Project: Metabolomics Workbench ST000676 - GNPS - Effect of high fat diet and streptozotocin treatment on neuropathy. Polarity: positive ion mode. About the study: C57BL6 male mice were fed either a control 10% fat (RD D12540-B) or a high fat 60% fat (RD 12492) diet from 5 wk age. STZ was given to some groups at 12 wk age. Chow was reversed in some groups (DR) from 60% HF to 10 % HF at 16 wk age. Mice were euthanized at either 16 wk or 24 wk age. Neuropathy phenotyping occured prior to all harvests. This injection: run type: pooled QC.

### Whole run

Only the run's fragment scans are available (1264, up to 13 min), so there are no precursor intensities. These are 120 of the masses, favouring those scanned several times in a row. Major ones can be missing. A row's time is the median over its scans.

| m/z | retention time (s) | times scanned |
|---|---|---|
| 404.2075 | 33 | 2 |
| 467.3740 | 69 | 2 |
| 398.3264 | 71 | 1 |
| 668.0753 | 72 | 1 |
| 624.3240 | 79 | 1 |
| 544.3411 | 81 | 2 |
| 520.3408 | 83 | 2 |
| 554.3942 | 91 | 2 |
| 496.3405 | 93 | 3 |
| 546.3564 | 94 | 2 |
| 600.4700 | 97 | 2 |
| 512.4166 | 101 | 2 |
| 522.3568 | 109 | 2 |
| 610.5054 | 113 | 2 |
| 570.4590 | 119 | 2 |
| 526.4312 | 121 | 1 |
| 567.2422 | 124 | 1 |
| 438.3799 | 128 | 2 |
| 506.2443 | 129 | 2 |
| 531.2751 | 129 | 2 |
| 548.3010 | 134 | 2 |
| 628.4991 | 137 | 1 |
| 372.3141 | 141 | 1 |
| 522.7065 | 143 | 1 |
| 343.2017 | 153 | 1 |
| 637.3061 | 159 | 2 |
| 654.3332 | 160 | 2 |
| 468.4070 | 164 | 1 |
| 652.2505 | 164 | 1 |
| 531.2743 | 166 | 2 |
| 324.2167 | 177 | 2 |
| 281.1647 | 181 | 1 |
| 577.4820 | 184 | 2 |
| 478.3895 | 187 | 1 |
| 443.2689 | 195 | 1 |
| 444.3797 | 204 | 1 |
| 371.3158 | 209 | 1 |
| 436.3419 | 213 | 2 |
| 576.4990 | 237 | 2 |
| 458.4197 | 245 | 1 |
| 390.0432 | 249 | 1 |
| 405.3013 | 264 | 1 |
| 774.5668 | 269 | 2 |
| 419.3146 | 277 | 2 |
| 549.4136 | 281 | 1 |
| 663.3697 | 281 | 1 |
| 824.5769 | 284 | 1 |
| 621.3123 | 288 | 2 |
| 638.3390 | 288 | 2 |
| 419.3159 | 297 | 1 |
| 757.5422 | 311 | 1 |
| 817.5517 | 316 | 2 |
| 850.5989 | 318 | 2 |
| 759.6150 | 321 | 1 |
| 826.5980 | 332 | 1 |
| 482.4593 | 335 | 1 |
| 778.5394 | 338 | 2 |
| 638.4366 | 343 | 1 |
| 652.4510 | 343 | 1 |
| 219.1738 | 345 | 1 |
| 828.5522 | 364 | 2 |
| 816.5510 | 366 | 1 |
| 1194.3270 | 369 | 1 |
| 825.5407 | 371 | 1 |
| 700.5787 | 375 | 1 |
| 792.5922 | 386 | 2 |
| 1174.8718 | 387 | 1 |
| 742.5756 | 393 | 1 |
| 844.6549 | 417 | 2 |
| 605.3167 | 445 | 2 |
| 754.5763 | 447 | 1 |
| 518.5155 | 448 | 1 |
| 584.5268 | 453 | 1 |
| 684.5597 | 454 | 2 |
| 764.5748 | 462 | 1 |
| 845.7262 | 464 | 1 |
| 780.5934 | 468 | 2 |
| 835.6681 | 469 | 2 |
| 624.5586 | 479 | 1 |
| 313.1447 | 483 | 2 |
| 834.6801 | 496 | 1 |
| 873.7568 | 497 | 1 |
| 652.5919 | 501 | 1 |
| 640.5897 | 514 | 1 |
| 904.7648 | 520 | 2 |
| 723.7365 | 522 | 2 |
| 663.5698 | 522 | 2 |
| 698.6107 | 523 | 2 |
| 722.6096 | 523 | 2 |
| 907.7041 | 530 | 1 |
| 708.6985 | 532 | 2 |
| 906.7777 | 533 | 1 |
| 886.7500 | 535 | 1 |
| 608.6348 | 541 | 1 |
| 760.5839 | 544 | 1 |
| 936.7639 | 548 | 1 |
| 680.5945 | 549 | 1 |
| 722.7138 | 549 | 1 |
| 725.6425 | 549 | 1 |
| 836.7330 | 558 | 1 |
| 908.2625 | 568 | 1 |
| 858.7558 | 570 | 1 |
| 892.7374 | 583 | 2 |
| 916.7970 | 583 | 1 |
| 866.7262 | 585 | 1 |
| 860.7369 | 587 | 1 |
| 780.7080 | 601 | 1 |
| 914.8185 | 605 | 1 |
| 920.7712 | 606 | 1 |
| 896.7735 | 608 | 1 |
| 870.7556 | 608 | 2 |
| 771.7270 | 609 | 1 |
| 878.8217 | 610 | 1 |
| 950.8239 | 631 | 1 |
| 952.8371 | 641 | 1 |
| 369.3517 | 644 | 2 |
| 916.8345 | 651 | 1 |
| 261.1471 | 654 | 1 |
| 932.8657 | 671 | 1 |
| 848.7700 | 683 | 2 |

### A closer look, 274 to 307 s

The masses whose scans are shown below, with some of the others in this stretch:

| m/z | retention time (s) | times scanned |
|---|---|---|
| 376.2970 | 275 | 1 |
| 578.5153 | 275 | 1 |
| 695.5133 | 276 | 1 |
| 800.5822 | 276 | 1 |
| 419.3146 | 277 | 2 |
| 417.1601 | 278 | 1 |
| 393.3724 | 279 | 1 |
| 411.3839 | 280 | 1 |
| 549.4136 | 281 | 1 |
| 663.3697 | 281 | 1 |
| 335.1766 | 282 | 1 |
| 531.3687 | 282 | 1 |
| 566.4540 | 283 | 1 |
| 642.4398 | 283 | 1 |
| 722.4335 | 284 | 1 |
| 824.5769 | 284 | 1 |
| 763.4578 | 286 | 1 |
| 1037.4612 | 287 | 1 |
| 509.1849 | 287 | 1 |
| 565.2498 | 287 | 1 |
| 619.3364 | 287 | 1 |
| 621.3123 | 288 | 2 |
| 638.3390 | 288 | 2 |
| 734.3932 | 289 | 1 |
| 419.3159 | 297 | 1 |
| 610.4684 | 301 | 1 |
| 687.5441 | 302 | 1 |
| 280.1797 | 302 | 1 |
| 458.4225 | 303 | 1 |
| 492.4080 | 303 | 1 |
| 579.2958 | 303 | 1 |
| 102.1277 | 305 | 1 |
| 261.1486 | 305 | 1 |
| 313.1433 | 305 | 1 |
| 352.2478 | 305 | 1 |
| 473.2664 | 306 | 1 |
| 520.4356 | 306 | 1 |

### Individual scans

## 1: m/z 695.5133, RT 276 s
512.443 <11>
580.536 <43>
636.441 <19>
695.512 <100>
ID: Ion formula probably C37H73N2NaO6P+. This ion alone may not settle the call.

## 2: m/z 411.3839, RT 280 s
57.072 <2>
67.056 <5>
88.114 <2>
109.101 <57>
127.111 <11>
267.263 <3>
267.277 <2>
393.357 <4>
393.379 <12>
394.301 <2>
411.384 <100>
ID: Composition C26H51O3+; not identified further. Confidence 0.98. Class: Fatty Acyls. This scan alone may not settle the call.
Assigned peaks:
- 411.384 = precursor
- 109.101 = C8H13+

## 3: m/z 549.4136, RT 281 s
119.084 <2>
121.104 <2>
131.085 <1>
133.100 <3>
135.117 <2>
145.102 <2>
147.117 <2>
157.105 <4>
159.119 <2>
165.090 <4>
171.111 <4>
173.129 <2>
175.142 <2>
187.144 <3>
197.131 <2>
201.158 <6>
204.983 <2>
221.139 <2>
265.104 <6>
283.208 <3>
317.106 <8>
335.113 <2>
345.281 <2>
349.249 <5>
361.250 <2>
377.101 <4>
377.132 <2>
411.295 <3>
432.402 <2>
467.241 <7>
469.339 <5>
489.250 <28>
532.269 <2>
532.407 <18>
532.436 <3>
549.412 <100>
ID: Small ions: 147.117 C11H15+, 145.102 C11H13+, 135.117 C10H15+, 131.085 C10H11+. Formula: undetermined. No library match.

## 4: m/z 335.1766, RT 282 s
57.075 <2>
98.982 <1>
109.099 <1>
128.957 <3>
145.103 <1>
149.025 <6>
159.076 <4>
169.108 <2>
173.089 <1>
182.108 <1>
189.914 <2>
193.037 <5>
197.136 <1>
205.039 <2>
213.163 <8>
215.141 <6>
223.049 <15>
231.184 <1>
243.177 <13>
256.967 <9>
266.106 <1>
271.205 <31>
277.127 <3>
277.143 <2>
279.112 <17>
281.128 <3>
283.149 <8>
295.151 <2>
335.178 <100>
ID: Losses from the precursor: C4H8 to 279.112. Formula: undetermined. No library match.

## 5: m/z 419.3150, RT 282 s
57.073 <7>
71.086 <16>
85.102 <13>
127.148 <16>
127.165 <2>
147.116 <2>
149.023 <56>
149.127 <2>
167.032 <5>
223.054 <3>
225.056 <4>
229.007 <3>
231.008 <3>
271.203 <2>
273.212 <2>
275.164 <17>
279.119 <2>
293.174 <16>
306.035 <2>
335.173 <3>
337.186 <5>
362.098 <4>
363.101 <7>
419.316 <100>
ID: [M+H]+ of C26H42O4; probably Diisononyl phthalate, CC(C)CCCCCCOC(=O)c1ccccc1C(=O)OCCCCCCC(C)C or a near isomer. Confidence 0.73.
Assigned peaks:
- 419.316 = precursor
- 293.174 = C17H25O4+
- 275.164 = C17H23O3+
- 149.023 = C8H5O3+
- 127.148 = C9H19+
- 85.102 = C6H13+
- 71.086 = C5H11+

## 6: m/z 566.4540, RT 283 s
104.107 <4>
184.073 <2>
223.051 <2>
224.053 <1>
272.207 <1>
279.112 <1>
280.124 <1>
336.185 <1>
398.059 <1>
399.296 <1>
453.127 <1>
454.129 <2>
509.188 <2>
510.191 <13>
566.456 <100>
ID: Ion formula probably C30H65NO6P+.

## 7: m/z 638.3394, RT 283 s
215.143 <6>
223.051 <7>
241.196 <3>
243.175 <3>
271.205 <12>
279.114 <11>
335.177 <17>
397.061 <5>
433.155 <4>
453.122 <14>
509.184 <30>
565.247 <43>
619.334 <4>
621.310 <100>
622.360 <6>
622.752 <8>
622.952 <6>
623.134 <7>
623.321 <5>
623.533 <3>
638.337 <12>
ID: Ion formula probably C33H54NO7P2+. Confidence 0.59.
Ranked candidates for C33H50O7P2 [M+NH4]+:
- 39% CC(C)(C)c1ccc(OP2OCC3(CO2)COP(=O)(Oc2ccc(C(C)(C)C)cc2C(C)(C)C)OC3)c(C(C)(C)C)c1
- 61% other
Assigned peaks:
- 638.337 = precursor
- 621.310 = C33H51O7P2+ (NH3 lost)
- 565.247 = C29H43O7P2+ (C4H11N lost)
- 509.184 = C25H35O7P2+
- 453.122 = C21H27O7P2+
- 397.061 = C17H19O7P2+
- 335.177 = C19H28O3P+
- 279.114 = C15H20O3P+
- 271.205 = C19H27O+
- 223.051 = C11H12O3P+
- 215.143 = C15H19O+

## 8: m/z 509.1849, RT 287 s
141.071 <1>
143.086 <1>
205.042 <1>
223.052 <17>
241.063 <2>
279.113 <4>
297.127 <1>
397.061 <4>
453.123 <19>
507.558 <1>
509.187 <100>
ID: Reads as metal adduct ion. Confidence 0.66.

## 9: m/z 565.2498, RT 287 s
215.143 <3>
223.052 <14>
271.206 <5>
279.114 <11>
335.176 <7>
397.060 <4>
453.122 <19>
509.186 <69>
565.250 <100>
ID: Ion formula probably C29H43O7P2+. Confidence 0.58.
Assigned peaks:
- 565.250 = precursor
- 509.186 = C25H35O7P2+ (C4H8 lost)
- 453.122 = C21H27O7P2+
- 397.060 = C17H19O7P2+
- 335.176 = C19H28O3P+
- 279.114 = C15H20O3P+
- 271.206 = C19H27O+
- 223.052 = C11H12O3P+

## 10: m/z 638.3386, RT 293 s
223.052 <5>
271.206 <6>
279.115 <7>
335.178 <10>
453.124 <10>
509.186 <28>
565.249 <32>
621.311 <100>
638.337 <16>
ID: Ion formula probably C33H54NO7P2+. Confidence 0.59.
Ranked candidates for C33H50O7P2 [M+NH4]+:
- 39% CC(C)(C)c1ccc(OP2OCC3(CO2)COP(=O)(Oc2ccc(C(C)(C)C)cc2C(C)(C)C)OC3)c(C(C)(C)C)c1
- 61% other
Assigned peaks:
- 638.337 = precursor
- 621.311 = C33H51O7P2+ (NH3 lost)
- 565.249 = C29H43O7P2+ (C4H11N lost)
- 509.186 = C25H35O7P2+
- 453.124 = C21H27O7P2+
- 271.206 = C19H27O+
- 223.052 = C11H12O3P+

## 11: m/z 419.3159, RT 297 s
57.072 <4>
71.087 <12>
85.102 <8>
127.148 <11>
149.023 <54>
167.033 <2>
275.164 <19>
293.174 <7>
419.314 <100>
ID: [M+H]+ of C26H42O4; probably Diisononyl phthalate, CC(C)CCCCCCOC(=O)c1ccccc1C(=O)OCCCCCCC(C)C or a near isomer. Confidence 0.76.
Assigned peaks:
- 419.314 = precursor
- 293.174 = C17H25O4+
- 275.164 = C17H23O3+
- 149.023 = C8H5O3+
- 127.148 = C9H19+
- 85.102 = C6H13+

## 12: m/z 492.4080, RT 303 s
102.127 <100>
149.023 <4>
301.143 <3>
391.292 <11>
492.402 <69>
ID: Ion formula probably C30H54NO4+. This scan alone may not settle the call. Confidence 0.72.
Assigned peaks:
- 492.402 = precursor
- 149.023 = C8H5O3+
- 102.127 = C6H16N+

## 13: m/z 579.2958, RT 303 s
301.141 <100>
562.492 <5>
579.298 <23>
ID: Ion formula probably C32H44NaO8+. This scan alone may not settle the call. Confidence 0.86.
Assigned peaks:
- 579.298 = precursor
- 301.141 = C16H22NaO4+

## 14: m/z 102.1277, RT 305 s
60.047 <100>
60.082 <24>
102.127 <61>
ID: Ion formula probably C6H16N+.

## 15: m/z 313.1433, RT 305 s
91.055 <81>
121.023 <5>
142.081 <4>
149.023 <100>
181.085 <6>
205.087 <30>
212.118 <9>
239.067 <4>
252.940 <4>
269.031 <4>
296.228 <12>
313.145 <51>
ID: [M+H]+ of C19H20O4; probably Benzyl butyl phthalate, CCCCOC(=O)c1ccccc1C(=O)OCc1ccccc1 or a near isomer. This scan alone may not settle the call. Confidence 0.80.
Assigned peaks:
- 313.145 = precursor
- 181.085 = C10H13O3+
- 149.023 = C8H5O3+
- 91.055 = C7H7+

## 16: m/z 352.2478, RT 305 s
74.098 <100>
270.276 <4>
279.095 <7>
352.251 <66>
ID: Composition C20H34NO4+; not identified further. This scan alone may not settle the call.

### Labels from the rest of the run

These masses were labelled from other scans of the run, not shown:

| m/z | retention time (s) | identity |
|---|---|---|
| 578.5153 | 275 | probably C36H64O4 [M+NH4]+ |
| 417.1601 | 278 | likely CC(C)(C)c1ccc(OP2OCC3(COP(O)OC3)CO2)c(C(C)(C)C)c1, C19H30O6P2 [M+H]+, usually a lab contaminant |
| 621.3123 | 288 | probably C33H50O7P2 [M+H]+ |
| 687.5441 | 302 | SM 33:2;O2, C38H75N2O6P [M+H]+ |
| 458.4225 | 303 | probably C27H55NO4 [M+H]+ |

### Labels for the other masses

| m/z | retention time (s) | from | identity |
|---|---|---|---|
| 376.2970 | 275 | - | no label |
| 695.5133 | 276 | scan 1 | tentatively C37H73N2NaO6P+ |
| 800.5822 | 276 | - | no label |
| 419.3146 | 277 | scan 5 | likely Diisononyl phthalate or an isomer, C26H42O4 [M+H]+, usually a lab contaminant |
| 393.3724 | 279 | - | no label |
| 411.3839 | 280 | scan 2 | probably C26H51O3+ |
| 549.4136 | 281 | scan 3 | no label |
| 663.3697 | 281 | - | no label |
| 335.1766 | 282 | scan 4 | no label |
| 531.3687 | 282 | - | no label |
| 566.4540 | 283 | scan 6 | tentatively C30H65NO6P+ |
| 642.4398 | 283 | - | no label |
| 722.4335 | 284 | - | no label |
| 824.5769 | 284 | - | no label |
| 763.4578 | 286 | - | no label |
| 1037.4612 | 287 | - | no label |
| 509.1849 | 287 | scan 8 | probably a metal adduct ion |
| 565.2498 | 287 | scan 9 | tentatively C29H43O7P2+ |
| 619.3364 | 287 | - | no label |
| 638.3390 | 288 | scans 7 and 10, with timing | probably [M+NH4]+ of the molecule that gives 621.3123 (C33H50O7P2) |
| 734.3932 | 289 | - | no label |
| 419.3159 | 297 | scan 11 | likely Diisononyl phthalate or an isomer, C26H42O4 [M+H]+, usually a lab contaminant |
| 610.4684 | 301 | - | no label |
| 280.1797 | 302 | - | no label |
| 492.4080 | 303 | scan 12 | tentatively C30H54NO4+ |
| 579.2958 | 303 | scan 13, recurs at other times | tentatively C32H44NaO8+ (perhaps background, or a peak's tail) |
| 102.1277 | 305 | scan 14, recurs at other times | tentatively C6H16N+ (perhaps background, or a peak's tail) |
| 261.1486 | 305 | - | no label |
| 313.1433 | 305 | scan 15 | likely Benzyl butyl phthalate or an isomer, C19H20O4 [M+H]+, usually a lab contaminant |
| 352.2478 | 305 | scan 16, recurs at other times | probably C20H34NO4+ (perhaps background, or a peak's tail) |
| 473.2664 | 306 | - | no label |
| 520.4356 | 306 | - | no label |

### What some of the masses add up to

- At 288 s, 2 masses probably come from one molecule, C33H50O7P2: 621.3123 [M+H]+ and 638.3390 [M+NH4]+.